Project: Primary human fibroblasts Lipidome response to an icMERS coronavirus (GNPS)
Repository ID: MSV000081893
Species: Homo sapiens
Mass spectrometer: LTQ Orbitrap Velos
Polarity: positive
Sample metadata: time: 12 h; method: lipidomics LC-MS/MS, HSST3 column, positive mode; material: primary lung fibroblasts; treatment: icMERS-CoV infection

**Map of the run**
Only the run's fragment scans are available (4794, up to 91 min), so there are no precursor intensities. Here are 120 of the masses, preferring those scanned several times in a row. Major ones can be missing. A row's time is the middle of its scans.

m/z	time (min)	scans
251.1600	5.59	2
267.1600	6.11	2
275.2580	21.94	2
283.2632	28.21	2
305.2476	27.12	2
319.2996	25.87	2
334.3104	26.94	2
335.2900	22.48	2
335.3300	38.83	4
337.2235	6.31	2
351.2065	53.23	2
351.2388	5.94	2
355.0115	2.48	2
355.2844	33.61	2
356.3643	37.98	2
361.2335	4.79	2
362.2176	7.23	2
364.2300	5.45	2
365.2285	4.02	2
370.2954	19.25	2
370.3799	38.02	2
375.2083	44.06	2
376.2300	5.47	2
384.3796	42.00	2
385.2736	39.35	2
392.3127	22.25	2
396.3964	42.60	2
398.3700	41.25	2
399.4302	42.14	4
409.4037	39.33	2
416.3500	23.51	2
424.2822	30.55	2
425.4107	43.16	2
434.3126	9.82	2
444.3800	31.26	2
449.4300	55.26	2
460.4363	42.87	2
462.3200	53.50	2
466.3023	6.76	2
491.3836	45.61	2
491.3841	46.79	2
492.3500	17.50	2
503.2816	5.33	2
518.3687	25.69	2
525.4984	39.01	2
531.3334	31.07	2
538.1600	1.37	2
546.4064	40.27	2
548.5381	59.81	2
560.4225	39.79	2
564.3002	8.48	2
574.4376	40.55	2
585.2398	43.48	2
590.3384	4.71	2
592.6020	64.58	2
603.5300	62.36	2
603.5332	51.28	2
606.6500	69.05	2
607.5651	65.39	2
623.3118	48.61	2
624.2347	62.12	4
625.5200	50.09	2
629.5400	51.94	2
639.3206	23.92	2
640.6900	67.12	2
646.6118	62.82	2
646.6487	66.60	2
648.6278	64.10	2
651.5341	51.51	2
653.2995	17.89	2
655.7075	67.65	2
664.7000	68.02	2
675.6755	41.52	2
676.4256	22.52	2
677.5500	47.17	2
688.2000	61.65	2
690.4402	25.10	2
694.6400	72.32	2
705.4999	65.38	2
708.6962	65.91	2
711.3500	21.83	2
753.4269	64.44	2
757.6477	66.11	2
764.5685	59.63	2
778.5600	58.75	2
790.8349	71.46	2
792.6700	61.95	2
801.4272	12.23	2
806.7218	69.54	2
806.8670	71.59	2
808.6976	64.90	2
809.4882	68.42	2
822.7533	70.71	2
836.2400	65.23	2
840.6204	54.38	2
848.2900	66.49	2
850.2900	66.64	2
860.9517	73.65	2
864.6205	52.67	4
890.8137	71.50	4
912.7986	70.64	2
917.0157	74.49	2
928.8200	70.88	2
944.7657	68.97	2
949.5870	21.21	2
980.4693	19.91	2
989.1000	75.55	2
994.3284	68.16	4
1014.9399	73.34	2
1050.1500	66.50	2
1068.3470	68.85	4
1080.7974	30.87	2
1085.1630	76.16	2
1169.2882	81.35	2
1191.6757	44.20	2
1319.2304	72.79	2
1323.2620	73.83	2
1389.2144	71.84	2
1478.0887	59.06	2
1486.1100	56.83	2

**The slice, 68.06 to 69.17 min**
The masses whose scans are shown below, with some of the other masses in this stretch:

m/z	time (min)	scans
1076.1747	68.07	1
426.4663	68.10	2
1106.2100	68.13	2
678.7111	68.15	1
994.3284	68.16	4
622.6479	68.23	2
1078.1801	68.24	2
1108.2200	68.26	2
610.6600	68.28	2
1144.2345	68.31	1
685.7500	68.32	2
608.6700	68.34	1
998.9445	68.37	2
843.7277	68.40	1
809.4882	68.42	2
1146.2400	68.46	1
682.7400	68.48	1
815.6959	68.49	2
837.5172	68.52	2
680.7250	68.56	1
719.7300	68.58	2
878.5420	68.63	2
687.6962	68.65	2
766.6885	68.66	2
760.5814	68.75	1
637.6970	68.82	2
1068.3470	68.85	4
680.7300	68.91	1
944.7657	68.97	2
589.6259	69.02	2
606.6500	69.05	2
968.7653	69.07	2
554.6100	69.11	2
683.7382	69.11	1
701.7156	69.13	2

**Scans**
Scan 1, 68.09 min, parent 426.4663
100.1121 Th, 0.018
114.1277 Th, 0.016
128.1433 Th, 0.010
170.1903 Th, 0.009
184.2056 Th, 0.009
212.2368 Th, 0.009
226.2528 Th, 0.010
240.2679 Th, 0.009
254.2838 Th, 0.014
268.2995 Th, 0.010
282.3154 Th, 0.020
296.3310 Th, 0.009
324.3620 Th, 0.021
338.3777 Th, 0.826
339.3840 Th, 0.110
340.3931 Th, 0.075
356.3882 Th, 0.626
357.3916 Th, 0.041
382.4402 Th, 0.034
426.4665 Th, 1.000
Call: The ion is C28H60NO+.
Peaks:
m/z 426.4665 C28H60NO+ precursor
m/z 382.4402 C26H56N+ loss of C2H4O
m/z 356.3882 C23H50NO+ loss of C5H10
m/z 340.3931 C23H50N+ loss of C5H10O
m/z 338.3777 C23H48N+ loss of C5H12O

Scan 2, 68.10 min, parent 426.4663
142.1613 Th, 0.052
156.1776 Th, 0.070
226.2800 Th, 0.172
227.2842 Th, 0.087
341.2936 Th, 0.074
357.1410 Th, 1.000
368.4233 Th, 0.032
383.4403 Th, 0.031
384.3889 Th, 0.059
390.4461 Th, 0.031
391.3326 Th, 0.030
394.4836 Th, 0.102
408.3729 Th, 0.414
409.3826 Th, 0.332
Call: The ion is C28H60NO+. A better scan would help confirm this. Much of the strong signal is not assigned to this ion.

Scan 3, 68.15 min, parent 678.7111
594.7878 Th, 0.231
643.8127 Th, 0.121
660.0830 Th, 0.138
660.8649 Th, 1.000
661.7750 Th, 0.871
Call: Reads as inorganic or metal-containing ion. A better scan would help confirm this.

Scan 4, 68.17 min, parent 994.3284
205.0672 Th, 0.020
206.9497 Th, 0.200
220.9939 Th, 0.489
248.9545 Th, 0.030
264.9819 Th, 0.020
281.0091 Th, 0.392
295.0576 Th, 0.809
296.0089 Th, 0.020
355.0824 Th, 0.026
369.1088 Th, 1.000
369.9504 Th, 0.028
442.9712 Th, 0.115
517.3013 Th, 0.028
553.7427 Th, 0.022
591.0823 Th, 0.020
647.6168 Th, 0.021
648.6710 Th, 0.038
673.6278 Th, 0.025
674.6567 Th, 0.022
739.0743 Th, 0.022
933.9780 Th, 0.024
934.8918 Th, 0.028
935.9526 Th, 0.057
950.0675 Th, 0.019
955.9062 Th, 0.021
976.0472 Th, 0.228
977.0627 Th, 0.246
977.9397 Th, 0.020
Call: Reads as siloxane background ion. A better scan would help confirm this.

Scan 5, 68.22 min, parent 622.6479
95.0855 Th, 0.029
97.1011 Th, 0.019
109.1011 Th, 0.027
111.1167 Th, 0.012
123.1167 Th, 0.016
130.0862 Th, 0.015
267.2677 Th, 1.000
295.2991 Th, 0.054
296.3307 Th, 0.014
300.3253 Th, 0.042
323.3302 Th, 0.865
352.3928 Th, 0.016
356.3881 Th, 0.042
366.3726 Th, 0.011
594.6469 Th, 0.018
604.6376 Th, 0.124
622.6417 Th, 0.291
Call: Best ion formula, uncertain: C41H84NO2+.
Peaks:
m/z 622.6417 C41H84NO2+ precursor
m/z 604.6376 C41H82NO+ loss of H2O
m/z 356.3881 C23H50NO+
m/z 323.3302 C22H43O+
m/z 300.3253 C19H42NO+
m/z 295.2991 C20H39O+
m/z 267.2677 C18H35O+

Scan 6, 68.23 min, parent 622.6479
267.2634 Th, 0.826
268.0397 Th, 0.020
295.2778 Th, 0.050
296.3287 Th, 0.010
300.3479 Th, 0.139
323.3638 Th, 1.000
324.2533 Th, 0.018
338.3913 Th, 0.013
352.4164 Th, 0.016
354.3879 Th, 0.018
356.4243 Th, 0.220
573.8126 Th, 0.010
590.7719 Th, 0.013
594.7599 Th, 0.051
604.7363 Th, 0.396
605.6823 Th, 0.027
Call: Best ion formula, uncertain: C41H84NO2+. Much of the strong signal is not assigned to this ion.

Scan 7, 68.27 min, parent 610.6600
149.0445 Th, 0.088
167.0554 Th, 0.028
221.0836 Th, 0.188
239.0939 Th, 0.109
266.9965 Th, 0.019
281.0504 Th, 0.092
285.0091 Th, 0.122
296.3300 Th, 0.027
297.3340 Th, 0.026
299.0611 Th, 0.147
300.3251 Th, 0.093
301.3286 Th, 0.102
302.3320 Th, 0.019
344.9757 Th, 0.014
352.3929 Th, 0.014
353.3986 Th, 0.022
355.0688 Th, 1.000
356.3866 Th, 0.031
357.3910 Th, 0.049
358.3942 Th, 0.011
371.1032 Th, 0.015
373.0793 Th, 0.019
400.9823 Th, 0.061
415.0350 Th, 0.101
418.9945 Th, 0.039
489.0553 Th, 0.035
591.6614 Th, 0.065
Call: Reads as siloxane background ion.

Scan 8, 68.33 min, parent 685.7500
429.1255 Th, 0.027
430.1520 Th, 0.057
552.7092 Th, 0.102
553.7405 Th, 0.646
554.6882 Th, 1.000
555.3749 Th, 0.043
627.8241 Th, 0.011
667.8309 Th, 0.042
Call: Reads as inorganic or metal-containing ion.

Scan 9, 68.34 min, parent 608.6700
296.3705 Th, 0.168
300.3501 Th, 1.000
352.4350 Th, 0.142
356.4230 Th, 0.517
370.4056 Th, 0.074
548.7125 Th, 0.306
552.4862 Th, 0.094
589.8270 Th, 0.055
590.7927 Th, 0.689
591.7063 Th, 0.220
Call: Best ion formula, uncertain: C41H86NO+.

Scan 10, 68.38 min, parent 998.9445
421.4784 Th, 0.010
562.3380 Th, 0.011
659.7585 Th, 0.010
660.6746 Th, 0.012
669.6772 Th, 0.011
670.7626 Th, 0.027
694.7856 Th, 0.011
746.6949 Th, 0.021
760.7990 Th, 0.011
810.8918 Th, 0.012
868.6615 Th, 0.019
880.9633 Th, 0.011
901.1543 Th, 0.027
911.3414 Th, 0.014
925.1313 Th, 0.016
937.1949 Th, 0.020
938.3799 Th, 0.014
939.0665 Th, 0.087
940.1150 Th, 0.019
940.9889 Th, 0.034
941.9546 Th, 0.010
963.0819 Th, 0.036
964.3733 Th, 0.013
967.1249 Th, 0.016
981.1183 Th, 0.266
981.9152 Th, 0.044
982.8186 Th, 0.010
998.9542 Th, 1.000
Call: Best ion formula, uncertain: C65H124NO5+. A better scan would help confirm this.

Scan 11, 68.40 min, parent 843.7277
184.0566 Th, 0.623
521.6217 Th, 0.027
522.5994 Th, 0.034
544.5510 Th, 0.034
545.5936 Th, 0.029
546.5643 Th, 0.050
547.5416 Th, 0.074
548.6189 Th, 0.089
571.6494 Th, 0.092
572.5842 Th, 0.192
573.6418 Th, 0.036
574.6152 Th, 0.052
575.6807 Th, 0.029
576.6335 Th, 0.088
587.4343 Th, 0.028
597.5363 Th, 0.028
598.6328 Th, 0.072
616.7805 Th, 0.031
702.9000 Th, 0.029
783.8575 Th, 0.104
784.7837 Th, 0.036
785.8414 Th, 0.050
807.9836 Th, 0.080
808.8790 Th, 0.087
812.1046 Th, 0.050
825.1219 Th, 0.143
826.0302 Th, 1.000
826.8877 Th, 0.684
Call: Best ion formula, uncertain: C53H96NO6+. What was isolated is the M+1 isotope of that ion.

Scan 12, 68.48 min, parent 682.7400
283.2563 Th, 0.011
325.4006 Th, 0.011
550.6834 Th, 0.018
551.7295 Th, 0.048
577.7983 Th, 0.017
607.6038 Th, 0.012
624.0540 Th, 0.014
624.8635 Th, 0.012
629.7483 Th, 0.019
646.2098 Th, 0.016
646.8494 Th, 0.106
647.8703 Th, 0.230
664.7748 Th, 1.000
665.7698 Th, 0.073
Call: Reads as inorganic or metal-containing ion. A better scan would help confirm this.

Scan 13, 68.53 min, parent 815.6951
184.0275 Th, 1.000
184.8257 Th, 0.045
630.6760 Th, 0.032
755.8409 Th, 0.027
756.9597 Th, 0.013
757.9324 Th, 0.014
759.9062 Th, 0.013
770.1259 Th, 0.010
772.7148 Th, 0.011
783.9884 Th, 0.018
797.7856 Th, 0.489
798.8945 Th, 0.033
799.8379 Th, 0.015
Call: Likely the lipid SM 42:1;O2 (C47H95N2O6P, [M+H]+). A better scan would help confirm this.

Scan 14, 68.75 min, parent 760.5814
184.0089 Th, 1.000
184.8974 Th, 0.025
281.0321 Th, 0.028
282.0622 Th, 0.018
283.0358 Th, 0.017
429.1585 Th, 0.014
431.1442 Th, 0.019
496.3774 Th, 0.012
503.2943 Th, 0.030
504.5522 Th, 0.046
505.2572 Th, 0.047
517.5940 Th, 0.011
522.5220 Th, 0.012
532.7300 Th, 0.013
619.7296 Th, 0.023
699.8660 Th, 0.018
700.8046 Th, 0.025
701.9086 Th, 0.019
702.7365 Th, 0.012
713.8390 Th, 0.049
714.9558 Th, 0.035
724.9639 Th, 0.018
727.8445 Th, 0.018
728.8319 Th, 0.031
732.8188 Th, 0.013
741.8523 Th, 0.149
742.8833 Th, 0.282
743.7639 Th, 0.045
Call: Best ion formula, uncertain: C42H83NO8P+. A better scan would help confirm this.

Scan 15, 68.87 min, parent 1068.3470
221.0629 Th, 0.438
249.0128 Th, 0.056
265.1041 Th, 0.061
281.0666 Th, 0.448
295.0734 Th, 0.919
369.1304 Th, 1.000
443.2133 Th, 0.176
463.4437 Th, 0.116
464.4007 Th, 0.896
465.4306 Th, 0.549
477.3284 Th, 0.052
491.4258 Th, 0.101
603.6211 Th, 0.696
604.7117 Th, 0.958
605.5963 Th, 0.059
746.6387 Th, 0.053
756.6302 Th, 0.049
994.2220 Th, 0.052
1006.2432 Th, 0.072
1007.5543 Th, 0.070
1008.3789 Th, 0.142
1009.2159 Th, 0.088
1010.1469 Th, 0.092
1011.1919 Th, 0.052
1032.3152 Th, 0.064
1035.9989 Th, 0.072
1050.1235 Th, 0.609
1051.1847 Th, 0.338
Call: Reads as siloxane background ion. A better scan would help confirm this.

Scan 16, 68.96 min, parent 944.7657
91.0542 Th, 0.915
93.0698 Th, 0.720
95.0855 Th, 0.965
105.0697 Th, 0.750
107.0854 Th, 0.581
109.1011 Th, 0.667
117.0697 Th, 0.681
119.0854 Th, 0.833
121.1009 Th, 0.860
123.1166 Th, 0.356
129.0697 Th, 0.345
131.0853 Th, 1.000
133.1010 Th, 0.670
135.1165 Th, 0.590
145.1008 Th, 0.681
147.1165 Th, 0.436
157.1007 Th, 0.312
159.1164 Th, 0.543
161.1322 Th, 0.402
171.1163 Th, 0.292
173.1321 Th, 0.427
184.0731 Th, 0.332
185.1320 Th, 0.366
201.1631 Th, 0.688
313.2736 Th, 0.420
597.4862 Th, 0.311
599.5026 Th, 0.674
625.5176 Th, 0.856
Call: Lipid TG 58:10 (C61H98O6, [M+NH4]+), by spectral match.
Peaks:
m/z 625.5176 C41H69O4+
m/z 599.5026 C39H67O4+
m/z 597.4862 C39H65O4+
m/z 201.1631 C15H21+
m/z 185.1320 C14H17+
m/z 173.1321 C13H17+
m/z 171.1163 C13H15+
m/z 161.1322 C12H17+
m/z 159.1164 C12H15+
m/z 157.1007 C12H13+
m/z 147.1165 C11H15+
m/z 145.1008 C11H13+
m/z 135.1165 C10H15+
m/z 133.1010 C10H13+
m/z 131.0853 C10H11+
m/z 129.0697 C10H9+
m/z 123.1166 C9H15+
m/z 121.1009 C9H13+
m/z 119.0854 C9H11+
m/z 117.0697 C9H9+
m/z 109.1011 C8H13+
m/z 107.0854 C8H11+
m/z 105.0697 C8H9+
m/z 95.0855 C7H11+
m/z 93.0698 C7H9+
m/z 91.0542 C7H7+

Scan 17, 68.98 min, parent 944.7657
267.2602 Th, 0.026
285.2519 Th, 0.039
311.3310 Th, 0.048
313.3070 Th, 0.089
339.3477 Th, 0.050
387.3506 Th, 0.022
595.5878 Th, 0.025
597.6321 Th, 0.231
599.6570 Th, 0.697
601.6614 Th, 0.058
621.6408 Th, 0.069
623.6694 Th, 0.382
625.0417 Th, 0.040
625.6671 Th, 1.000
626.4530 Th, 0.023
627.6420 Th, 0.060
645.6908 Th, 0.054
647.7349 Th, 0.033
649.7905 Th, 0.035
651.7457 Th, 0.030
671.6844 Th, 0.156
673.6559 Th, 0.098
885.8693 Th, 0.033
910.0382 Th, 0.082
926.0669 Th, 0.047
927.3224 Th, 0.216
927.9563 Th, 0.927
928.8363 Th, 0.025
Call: Best ion formula, uncertain: C61H102NO6+.

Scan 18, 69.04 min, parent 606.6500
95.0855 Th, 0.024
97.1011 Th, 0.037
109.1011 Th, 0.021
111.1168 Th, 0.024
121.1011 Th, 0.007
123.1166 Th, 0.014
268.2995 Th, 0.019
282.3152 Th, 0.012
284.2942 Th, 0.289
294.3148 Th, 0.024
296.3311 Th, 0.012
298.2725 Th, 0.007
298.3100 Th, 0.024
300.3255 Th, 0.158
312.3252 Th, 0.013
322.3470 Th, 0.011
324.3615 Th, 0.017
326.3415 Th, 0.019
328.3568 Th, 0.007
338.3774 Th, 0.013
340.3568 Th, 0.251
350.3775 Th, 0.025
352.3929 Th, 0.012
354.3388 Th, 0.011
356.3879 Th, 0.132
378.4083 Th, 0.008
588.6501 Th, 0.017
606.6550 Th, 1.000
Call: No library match. Candidate ion formulas, none certain: C41H84NO+, score 0.13. Fragments with one fitting formula: 111.1168 C8H15+, 109.1011 C8H13+, 97.1011 C7H13+, 95.0855 C7H11+.

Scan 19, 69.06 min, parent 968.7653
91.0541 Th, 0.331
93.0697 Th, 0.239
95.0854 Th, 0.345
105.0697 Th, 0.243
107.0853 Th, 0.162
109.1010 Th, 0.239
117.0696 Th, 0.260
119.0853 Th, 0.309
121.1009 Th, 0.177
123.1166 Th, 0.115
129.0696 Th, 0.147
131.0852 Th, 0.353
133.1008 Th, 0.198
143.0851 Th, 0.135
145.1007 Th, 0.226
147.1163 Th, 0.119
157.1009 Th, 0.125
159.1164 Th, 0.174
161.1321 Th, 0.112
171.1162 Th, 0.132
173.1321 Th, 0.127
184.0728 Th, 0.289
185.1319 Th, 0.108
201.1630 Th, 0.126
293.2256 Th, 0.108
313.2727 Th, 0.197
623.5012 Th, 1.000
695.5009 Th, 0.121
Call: [M+NH4]+ of TG 60:12, C63H98O6 (rule-based lipid annotation).
Peaks:
m/z 695.5009 C47H67O4+
m/z 623.5012 C41H67O4+
m/z 313.2727 C19H37O3+
m/z 293.2256 C22H29+
m/z 201.1630 C15H21+
m/z 185.1319 C14H17+
m/z 173.1321 C13H17+
m/z 171.1162 C13H15+
m/z 161.1321 C12H17+
m/z 159.1164 C12H15+
m/z 157.1009 C12H13+
m/z 147.1163 C11H15+
m/z 145.1007 C11H13+
m/z 143.0851 C11H11+
m/z 133.1008 C10H13+
m/z 131.0852 C10H11+
m/z 129.0696 C10H9+
m/z 123.1166 C9H15+
m/z 121.1009 C9H13+
m/z 119.0853 C9H11+
m/z 117.0696 C9H9+
m/z 109.1010 C8H13+
m/z 107.0853 C8H11+
m/z 105.0697 C8H9+
m/z 95.0854 C7H11+
m/z 93.0697 C7H9+
m/z 91.0541 C7H7+

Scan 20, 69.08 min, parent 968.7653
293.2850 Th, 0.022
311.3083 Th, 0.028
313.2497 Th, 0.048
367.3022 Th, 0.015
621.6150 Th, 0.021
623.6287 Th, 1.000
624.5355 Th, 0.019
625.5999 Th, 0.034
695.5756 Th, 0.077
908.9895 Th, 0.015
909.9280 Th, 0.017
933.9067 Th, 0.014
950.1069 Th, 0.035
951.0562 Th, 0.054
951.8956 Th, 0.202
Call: Best ion formula, uncertain: C63H102NO6+.
Peaks:
m/z 695.5756 C49H75O2+
m/z 623.6287 C41H83O3+

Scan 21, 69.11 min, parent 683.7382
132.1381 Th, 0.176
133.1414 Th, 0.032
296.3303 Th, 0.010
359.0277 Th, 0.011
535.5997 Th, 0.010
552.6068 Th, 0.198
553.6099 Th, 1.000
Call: Reads as inorganic or metal-containing ion. A better scan would help confirm this.

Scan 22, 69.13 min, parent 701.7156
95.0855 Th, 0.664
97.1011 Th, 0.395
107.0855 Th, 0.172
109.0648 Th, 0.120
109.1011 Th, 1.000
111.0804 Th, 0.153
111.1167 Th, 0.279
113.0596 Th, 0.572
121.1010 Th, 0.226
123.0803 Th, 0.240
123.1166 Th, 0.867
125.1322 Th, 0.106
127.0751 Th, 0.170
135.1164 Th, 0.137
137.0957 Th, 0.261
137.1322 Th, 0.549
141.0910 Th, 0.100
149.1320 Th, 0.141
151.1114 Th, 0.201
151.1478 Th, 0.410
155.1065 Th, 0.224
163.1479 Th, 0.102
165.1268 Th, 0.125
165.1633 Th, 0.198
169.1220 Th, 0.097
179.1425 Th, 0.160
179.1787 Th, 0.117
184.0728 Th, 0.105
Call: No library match. Candidate ion formulas, none certain: C48H93O2+, score 0.73. Assuming C48H93O2+: peaks explained: 179.1787 C13H23+, 179.1425 C12H19O+, 169.1220 C10H17O2+, 165.1633 C12H21+, 165.1268 C11H17O+, 163.1479 C12H19+, 155.1065 C9H15O2+, 151.1478 C11H19+, 151.1114 C10H15O+, 149.1320 C11H17+, 141.0910 C8H13O2+, 137.1322 C10H17+, 137.0957 C9H13O+, 135.1164 C10H15+, 127.0751 C7H11O2+, 125.1322 C9H17+, 123.1166 C9H15+, 123.0803 C8H11O+, 121.1010 C9H13+, 113.0596 C6H9O2+, 111.1167 C8H15+, 111.0804 C7H11O+, 109.1011 C8H13+, 109.0648 C7H9O+, 107.0855 C8H11+, 97.1011 C7H13+, 95.0855 C7H11+.

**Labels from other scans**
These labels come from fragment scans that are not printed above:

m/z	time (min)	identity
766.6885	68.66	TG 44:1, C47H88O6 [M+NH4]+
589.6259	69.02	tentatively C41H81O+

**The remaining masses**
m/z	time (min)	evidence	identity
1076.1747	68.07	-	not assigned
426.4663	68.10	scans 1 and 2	C28H60NO+
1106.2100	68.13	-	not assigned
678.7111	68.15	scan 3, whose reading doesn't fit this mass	not assigned
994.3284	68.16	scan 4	probably a siloxane background ion
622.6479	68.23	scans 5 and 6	tentatively C41H84NO2+
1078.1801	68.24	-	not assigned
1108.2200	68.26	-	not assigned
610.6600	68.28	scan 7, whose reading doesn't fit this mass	not assigned
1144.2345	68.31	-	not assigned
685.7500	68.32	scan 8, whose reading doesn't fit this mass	not assigned
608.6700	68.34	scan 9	tentatively C41H86NO+
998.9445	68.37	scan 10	tentatively C65H124NO5+
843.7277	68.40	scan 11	perhaps an isotope peak of C53H96NO6+
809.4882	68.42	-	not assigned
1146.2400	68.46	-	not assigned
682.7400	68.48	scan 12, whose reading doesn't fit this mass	not assigned
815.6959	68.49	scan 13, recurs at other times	likely SM 42:1;O2, C47H95N2O6P [M+H]+ (perhaps background, or a peak's tail)
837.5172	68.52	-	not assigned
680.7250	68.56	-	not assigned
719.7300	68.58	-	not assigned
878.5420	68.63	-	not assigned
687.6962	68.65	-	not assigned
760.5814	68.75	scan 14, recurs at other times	tentatively C42H83NO8P+ (perhaps background, or a peak's tail)
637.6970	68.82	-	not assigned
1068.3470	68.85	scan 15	probably a siloxane background ion
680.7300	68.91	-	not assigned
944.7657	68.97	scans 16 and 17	putatively TG 58:10, C61H98O6 [M+NH4]+
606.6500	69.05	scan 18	not assigned
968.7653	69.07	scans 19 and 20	TG 60:12, C63H98O6 [M+NH4]+
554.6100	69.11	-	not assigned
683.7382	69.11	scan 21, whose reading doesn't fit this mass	not assigned
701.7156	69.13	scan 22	not assigned